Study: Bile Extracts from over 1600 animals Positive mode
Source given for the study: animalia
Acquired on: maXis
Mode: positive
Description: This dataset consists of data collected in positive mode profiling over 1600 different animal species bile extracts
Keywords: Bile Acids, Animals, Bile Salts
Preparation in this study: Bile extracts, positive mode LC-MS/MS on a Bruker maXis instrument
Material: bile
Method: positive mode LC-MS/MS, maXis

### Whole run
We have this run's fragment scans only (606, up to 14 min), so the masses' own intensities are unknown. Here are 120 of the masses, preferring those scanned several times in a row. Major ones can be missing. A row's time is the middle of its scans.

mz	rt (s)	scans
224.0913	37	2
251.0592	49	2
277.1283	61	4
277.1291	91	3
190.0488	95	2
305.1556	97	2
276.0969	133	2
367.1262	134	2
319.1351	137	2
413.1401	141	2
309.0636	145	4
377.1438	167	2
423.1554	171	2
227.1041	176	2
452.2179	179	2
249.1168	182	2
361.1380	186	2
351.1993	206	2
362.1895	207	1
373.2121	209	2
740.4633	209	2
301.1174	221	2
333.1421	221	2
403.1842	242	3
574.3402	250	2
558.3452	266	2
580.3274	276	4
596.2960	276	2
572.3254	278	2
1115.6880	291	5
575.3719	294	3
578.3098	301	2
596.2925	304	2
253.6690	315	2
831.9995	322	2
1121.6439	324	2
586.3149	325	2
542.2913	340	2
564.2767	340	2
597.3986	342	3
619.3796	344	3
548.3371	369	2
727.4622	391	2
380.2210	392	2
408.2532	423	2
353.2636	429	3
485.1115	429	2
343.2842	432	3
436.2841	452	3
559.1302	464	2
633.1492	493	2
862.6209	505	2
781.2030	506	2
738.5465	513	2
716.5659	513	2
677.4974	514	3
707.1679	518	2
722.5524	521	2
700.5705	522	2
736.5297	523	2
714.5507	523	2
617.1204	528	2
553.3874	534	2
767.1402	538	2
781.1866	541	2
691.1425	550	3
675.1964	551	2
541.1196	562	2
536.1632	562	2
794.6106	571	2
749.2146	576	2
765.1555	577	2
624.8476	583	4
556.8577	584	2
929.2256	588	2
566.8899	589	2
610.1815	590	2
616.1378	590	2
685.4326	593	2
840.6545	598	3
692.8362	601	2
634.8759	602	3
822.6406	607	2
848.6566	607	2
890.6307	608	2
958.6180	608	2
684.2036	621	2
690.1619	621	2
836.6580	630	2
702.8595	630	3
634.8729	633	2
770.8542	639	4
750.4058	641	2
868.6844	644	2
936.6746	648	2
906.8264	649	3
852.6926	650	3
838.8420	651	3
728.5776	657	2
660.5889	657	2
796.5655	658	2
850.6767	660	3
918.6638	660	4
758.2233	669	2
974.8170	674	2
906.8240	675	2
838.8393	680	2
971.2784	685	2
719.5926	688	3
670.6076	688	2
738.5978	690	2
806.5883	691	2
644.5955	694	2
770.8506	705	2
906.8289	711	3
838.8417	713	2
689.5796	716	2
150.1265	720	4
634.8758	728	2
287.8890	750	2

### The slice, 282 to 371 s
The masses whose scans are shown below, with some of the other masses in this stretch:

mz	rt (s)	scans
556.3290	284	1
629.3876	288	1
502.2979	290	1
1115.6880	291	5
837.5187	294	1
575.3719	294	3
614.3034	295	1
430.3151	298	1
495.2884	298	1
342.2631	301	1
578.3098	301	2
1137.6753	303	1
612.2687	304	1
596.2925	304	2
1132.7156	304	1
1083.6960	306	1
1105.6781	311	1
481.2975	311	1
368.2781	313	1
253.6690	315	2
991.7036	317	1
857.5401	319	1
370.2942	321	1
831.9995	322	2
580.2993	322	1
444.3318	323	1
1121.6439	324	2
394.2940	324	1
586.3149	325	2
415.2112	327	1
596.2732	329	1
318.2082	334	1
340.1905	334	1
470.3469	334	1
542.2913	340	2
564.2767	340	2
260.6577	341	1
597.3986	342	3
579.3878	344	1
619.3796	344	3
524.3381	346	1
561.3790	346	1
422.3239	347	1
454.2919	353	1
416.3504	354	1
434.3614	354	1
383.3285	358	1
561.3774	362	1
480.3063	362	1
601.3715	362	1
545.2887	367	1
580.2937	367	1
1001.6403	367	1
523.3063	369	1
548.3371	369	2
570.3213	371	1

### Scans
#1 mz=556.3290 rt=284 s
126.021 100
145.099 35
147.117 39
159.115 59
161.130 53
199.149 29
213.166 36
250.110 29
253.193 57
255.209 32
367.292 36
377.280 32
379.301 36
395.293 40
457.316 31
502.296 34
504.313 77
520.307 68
Tentatively CC(CCC(O)C(C)C(=O)NCCS(=O)(=O)O)C1CCC2C3C(O)CC4CC(O)CCC4(C)C3CC(O)C12C or a related isomer (C29H51NO8S, [M+H-H2O]+). Class: Steroids and steroid derivatives.
Fragment ions:
- 126.021: C2H8NO3S+
- 145.099: C11H13+
- 147.117: C11H15+
- 159.115: C12H15+
- 161.130: C12H17+
- 199.149: C12H23S+
- 213.166: C13H25S+
- 250.110: C10H20NO4S+
- 253.193: C19H25+
- 255.209: C19H27+
- 377.280: C27H37O+
- 502.296: C29H44NO4S+ loss of 3 H2O
- 520.307: C29H46NO5S+ loss of 2 H2O

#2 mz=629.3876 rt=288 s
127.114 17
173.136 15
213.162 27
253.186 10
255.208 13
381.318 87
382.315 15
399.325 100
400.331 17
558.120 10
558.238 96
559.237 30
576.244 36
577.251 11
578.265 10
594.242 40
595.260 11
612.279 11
Tentative composition C33H57O11+. Much of the strong signal is not assigned to this ion.

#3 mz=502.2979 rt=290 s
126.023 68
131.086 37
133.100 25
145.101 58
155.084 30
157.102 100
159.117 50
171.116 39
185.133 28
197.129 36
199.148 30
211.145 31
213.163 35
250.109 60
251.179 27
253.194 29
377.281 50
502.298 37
Fragments with one fitting formula: 171.116 C13H15+, 145.101 C11H13+, 133.100 C10H13+. No confident formula. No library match.

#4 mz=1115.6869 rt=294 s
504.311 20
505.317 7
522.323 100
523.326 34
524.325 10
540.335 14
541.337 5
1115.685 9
The ion is C58H103N2O14S2+. Much of the strong signal is not assigned to this ion.

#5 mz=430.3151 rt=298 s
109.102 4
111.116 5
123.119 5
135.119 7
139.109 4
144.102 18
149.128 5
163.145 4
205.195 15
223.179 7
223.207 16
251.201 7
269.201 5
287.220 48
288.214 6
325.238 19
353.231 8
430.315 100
Probably CAR 16:1;O2, C23H43NO6, as [M+H]+.
Fragment ions:
- 111.116: C8H15+
- 144.102: C7H14NO2+
- 205.195: C15H25+
- 251.201: C16H27O2+ loss of C7H17NO4
- 287.220: C16H31O4+ loss of C7H13NO2
- 288.214: C15H30NO4+ loss of C8H14O2
- 353.231: C20H33O5+
- 430.315: C23H44NO6+ (precursor)

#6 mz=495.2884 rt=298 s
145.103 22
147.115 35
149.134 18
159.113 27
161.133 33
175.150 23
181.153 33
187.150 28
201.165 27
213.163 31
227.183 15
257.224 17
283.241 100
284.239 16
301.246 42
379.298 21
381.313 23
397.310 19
Precursor loses H3PO4 to 397.310. No confident formula. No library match.

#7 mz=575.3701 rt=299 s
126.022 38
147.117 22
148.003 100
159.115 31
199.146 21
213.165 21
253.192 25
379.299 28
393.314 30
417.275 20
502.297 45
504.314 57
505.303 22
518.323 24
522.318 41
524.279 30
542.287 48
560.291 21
Tentative composition C29H55N2O7S+.
Fragment ions:
- 126.022: C2H8NO3S+
- 147.117: C11H15+
- 159.115: C12H15+
- 199.146: C15H19+
- 213.165: C13H25S+
- 253.192: C19H25+
- 417.275: C21H41N2O4S+ loss of C8H14O3
- 504.314: C29H46NO4S+
- 522.318: C29H48NO5S+ loss of 2 H2O + NH3
Ranked candidates for C29H51NO7S [M+NH4]+:
- CC(CCCC(C)C1CCC2C3C(O)CC4CC(O)CCC4(C)C3CC(O)C12C)C(=O)NCCS(=O)(=O)O, p=0.39
- none of these, p=0.61

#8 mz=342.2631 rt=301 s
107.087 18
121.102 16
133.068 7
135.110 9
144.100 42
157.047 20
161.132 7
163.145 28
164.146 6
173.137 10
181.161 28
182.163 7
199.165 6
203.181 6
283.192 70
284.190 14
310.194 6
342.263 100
Tentative composition C19H36NO4+.

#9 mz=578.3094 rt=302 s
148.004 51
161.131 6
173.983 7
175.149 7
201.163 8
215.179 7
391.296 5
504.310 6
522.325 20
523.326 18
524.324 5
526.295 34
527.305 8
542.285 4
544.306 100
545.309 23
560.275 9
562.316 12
The ion is C29H49NNaO7S+. A better scan would help confirm this.

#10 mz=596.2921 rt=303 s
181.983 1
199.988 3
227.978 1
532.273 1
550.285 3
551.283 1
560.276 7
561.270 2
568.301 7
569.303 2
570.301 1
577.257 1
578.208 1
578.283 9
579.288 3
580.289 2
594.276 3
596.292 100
Precursor loses H2O to 578.283, CH2O2 to 550.285, CH2O2 + H2O to 532.273. No confident formula. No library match.

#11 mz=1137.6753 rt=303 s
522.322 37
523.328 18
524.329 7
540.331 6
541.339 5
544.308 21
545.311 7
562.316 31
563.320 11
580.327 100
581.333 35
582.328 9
Tentative composition C58H102N2NaO14S2+. Much of the strong signal is not assigned to this ion.

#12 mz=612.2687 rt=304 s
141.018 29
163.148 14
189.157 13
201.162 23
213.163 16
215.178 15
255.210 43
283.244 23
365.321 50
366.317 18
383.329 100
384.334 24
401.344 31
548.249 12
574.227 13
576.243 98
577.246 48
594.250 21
Precursor loses 2 H2O to 576.243, CH2O2 + H2O to 548.249. Fragments with one fitting formula: 163.148 C12H19+. No confident formula. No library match.

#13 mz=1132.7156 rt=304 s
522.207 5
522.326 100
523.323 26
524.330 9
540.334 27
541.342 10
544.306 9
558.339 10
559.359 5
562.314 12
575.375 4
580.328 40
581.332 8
Tentative composition C58H106N3O14S2+. This ion alone may not settle the call. Much of the strong signal is not assigned to this ion.

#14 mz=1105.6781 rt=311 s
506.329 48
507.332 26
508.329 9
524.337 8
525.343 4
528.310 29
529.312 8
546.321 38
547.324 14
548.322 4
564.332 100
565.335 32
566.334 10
Tentative composition C58H102N2NaO12S2+. Much of the strong signal is not assigned to this ion.

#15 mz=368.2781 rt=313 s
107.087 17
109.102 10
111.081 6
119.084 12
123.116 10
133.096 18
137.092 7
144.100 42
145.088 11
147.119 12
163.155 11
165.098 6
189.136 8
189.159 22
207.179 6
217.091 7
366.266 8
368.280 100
Tentative composition C21H38NO4+.

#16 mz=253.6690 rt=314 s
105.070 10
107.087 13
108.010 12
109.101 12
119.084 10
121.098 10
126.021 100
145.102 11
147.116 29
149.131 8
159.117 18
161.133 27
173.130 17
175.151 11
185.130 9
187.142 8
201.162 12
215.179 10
No confident formula. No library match.

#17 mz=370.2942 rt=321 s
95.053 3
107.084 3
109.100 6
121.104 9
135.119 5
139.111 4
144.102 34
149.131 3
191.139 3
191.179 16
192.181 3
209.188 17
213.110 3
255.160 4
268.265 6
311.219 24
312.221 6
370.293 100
The ion is C21H40NO4+. Class: Fatty Acyls.
Fragment ions:
- 107.084: C8H11+
- 109.100: C8H13+
- 139.111: C9H15O+
- 144.102: C7H14NO2+
- 149.131: C11H17+
- 191.179: C14H23+ loss of C7H17NO4
- 209.188: C14H25O+ loss of C7H15NO3
- 213.110: C11H17O4+ loss of C10H23N
- 255.160: C14H23O4+ loss of C7H17N
- 311.219: C18H31O4+ loss of C3H9N
- 370.293: C21H40NO4+ (precursor)

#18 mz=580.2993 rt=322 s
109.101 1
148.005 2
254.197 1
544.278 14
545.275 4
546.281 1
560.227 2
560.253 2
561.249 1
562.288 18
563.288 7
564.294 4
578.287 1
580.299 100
Precursor loses H2O to 562.288, 2 H2O to 544.278. Fragments with one fitting formula: 109.101 C8H13+. No confident formula. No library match.

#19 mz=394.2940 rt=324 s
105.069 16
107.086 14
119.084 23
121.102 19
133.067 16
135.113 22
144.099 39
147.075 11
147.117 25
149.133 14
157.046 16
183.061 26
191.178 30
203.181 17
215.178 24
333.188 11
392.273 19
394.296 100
Tentative composition C23H40NO4+.

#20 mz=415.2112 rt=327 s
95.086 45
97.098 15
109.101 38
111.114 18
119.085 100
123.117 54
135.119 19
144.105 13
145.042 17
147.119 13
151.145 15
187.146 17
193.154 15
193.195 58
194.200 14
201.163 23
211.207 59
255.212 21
Tentative composition C24H31O6+.
Fragment ions:
- 95.086: C7H11+
- 109.101: C8H13+
- 119.085: C9H11+
- 123.117: C9H15+
- 187.146: C14H19+
- 193.195: C14H25+
- 201.163: C15H21+

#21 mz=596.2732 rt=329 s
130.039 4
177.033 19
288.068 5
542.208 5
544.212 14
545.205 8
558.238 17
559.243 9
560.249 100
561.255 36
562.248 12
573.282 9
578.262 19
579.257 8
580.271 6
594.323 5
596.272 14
Precursor loses H2O to 578.262, 2 H2O to 560.249. No confident formula. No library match.

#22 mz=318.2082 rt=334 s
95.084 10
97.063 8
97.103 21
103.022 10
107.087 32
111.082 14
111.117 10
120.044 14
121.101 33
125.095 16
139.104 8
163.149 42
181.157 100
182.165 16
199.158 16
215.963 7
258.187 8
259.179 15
Fragments with one fitting formula: 163.149 C12H19+, 121.101 C9H13+, 111.117 C8H15+. Formula candidates: C16H32NO3S+, score 0.37. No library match.

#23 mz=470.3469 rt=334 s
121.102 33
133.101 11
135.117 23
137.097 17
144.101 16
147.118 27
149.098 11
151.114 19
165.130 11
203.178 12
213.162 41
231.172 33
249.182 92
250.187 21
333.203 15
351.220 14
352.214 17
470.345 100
Tentative composition C26H48NO6+.
Fragment ions:
- 133.101: C10H13+
- 135.117: C10H15+
- 144.101: C7H14NO2+
- 203.178: C15H23+
- 213.162: C16H21+
- 231.172: C16H23O+
- 249.182: C16H25O2+
- 470.345: C26H48NO6+ (precursor)

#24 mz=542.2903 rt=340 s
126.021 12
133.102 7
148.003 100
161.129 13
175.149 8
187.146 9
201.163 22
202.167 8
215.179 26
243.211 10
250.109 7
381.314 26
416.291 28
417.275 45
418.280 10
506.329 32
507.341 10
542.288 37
No confident formula. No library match.

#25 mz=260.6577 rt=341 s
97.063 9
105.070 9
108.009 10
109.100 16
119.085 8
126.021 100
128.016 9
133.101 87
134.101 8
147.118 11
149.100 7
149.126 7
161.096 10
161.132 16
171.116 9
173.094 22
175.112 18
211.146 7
No confident formula. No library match.

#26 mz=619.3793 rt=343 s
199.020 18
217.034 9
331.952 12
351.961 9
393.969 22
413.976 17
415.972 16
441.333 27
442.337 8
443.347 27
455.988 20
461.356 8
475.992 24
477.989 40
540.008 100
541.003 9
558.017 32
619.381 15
The ion is C33H56NaO9+. This ion alone may not settle the call. Much of the strong signal is not assigned to this ion.

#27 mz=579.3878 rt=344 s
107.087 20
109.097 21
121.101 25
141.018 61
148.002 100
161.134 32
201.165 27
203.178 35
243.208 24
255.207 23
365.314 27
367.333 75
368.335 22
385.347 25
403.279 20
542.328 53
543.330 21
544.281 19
Tentative composition C33H55O8+. This ion alone may not settle the call.

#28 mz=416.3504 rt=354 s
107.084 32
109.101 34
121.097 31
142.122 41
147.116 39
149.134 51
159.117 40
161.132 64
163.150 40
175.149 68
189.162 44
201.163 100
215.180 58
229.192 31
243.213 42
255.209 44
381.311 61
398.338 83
The ion is C27H46NO2+. This ion alone may not settle the call.
Fragment ions:
- 107.084: C8H11+
- 109.101: C8H13+
- 142.122: C8H16NO+
- 147.116: C11H15+
- 159.117: C12H15+
- 161.132: C12H17+
- 175.149: C13H19+
- 189.162: C14H21+
- 201.163: C15H21+
- 215.180: C16H23+
- 229.192: C17H25+ loss of C10H21NO2
- 255.209: C19H27+ loss of C8H19NO2
- 381.311: C27H41O+ loss of H2O + NH3
- 398.338: C27H44NO+ loss of H2O

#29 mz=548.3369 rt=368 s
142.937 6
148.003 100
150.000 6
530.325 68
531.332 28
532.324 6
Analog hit: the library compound | CC(CCC(=O)NCCS(=O)(=O)O)C1CCC2C3CCC4CCCCC4(C)C3CC(O)C12C | [M+Na]+ | delta +42.0470 | +C3H6. That gives C29H51NO5S ([M+Na]+). The link is tentative.
Fragment ions:
- 150.000: C7H4NOS+
- 530.325: C29H49NNaO4S+ loss of H2O

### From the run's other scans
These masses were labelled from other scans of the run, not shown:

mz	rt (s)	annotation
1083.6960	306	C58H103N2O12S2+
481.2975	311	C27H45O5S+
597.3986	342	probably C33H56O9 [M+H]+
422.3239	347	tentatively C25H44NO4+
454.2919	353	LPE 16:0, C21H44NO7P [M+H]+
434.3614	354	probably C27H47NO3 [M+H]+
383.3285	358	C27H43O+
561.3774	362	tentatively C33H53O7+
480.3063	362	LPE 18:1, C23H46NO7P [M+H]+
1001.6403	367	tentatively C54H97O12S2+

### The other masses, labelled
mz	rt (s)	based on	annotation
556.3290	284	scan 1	tentatively CC(CCC(O)C(C)C(=O)NCCS(=O)(=O)O)C1CCC2C3C(O)CC4CC(O)CCC4(C)C3CC(O)C12C or an isomer, C29H51NO8S [M+H-H2O]+
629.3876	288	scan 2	tentatively C33H57O11+ (the spectrum may be mixed)
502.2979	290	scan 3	no label
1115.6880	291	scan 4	probably C58H103N2O14S2+ (the spectrum may be mixed)
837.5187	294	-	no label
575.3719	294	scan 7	tentatively C29H55N2O7S+
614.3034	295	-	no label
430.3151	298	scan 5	likely CAR 16:1;O2, C23H43NO6 [M+H]+
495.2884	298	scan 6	no label
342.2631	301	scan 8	tentatively C19H36NO4+
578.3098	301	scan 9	probably C29H49NNaO7S+
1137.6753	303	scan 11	tentatively C58H102N2NaO14S2+ (the spectrum may be mixed)
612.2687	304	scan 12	no label
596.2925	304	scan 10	no label
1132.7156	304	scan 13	tentatively C58H106N3O14S2+ (the spectrum may be mixed)
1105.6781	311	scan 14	tentatively C58H102N2NaO12S2+ (the spectrum may be mixed)
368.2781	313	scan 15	tentatively C21H38NO4+
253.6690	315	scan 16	no label
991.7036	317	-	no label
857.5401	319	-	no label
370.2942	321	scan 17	C21H40NO4+
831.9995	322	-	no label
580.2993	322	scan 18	no label
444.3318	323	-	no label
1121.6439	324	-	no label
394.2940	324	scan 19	tentatively C23H40NO4+
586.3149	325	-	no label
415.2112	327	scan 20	tentatively C24H31O6+
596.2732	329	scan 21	no label
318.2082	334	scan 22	no label
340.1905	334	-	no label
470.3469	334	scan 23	tentatively C26H48NO6+
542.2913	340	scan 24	no label
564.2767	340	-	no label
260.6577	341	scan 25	no label
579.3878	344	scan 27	tentatively C33H55O8+
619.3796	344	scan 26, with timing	probably [M+Na]+ of the molecule that gives 597.3986 (C33H56O9)
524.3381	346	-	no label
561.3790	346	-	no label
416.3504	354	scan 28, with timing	probably [M+H-H2O]+ of the molecule that gives 434.3614 (C27H47NO3)
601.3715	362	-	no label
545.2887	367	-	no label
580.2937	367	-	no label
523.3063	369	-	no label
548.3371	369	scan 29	probably C29H51NO5S [M+Na]+
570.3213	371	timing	probably [M+2Na-H]+ of the molecule that gives 548.3371 (C29H51NO5S)

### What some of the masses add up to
- At 342 s, 2 masses probably come from one molecule, C33H56O9: 597.3986 [M+H]+ and 619.3796 [M+Na]+.
- At 354 s, 2 masses probably come from one molecule, C27H47NO3: 434.3614 [M+H]+ and 416.3504 [M+H-H2O]+.
- At 369 s, 2 masses probably come from one molecule, C29H51NO5S: 548.3371 [M+Na]+ and 570.3213 [M+2Na-H]+.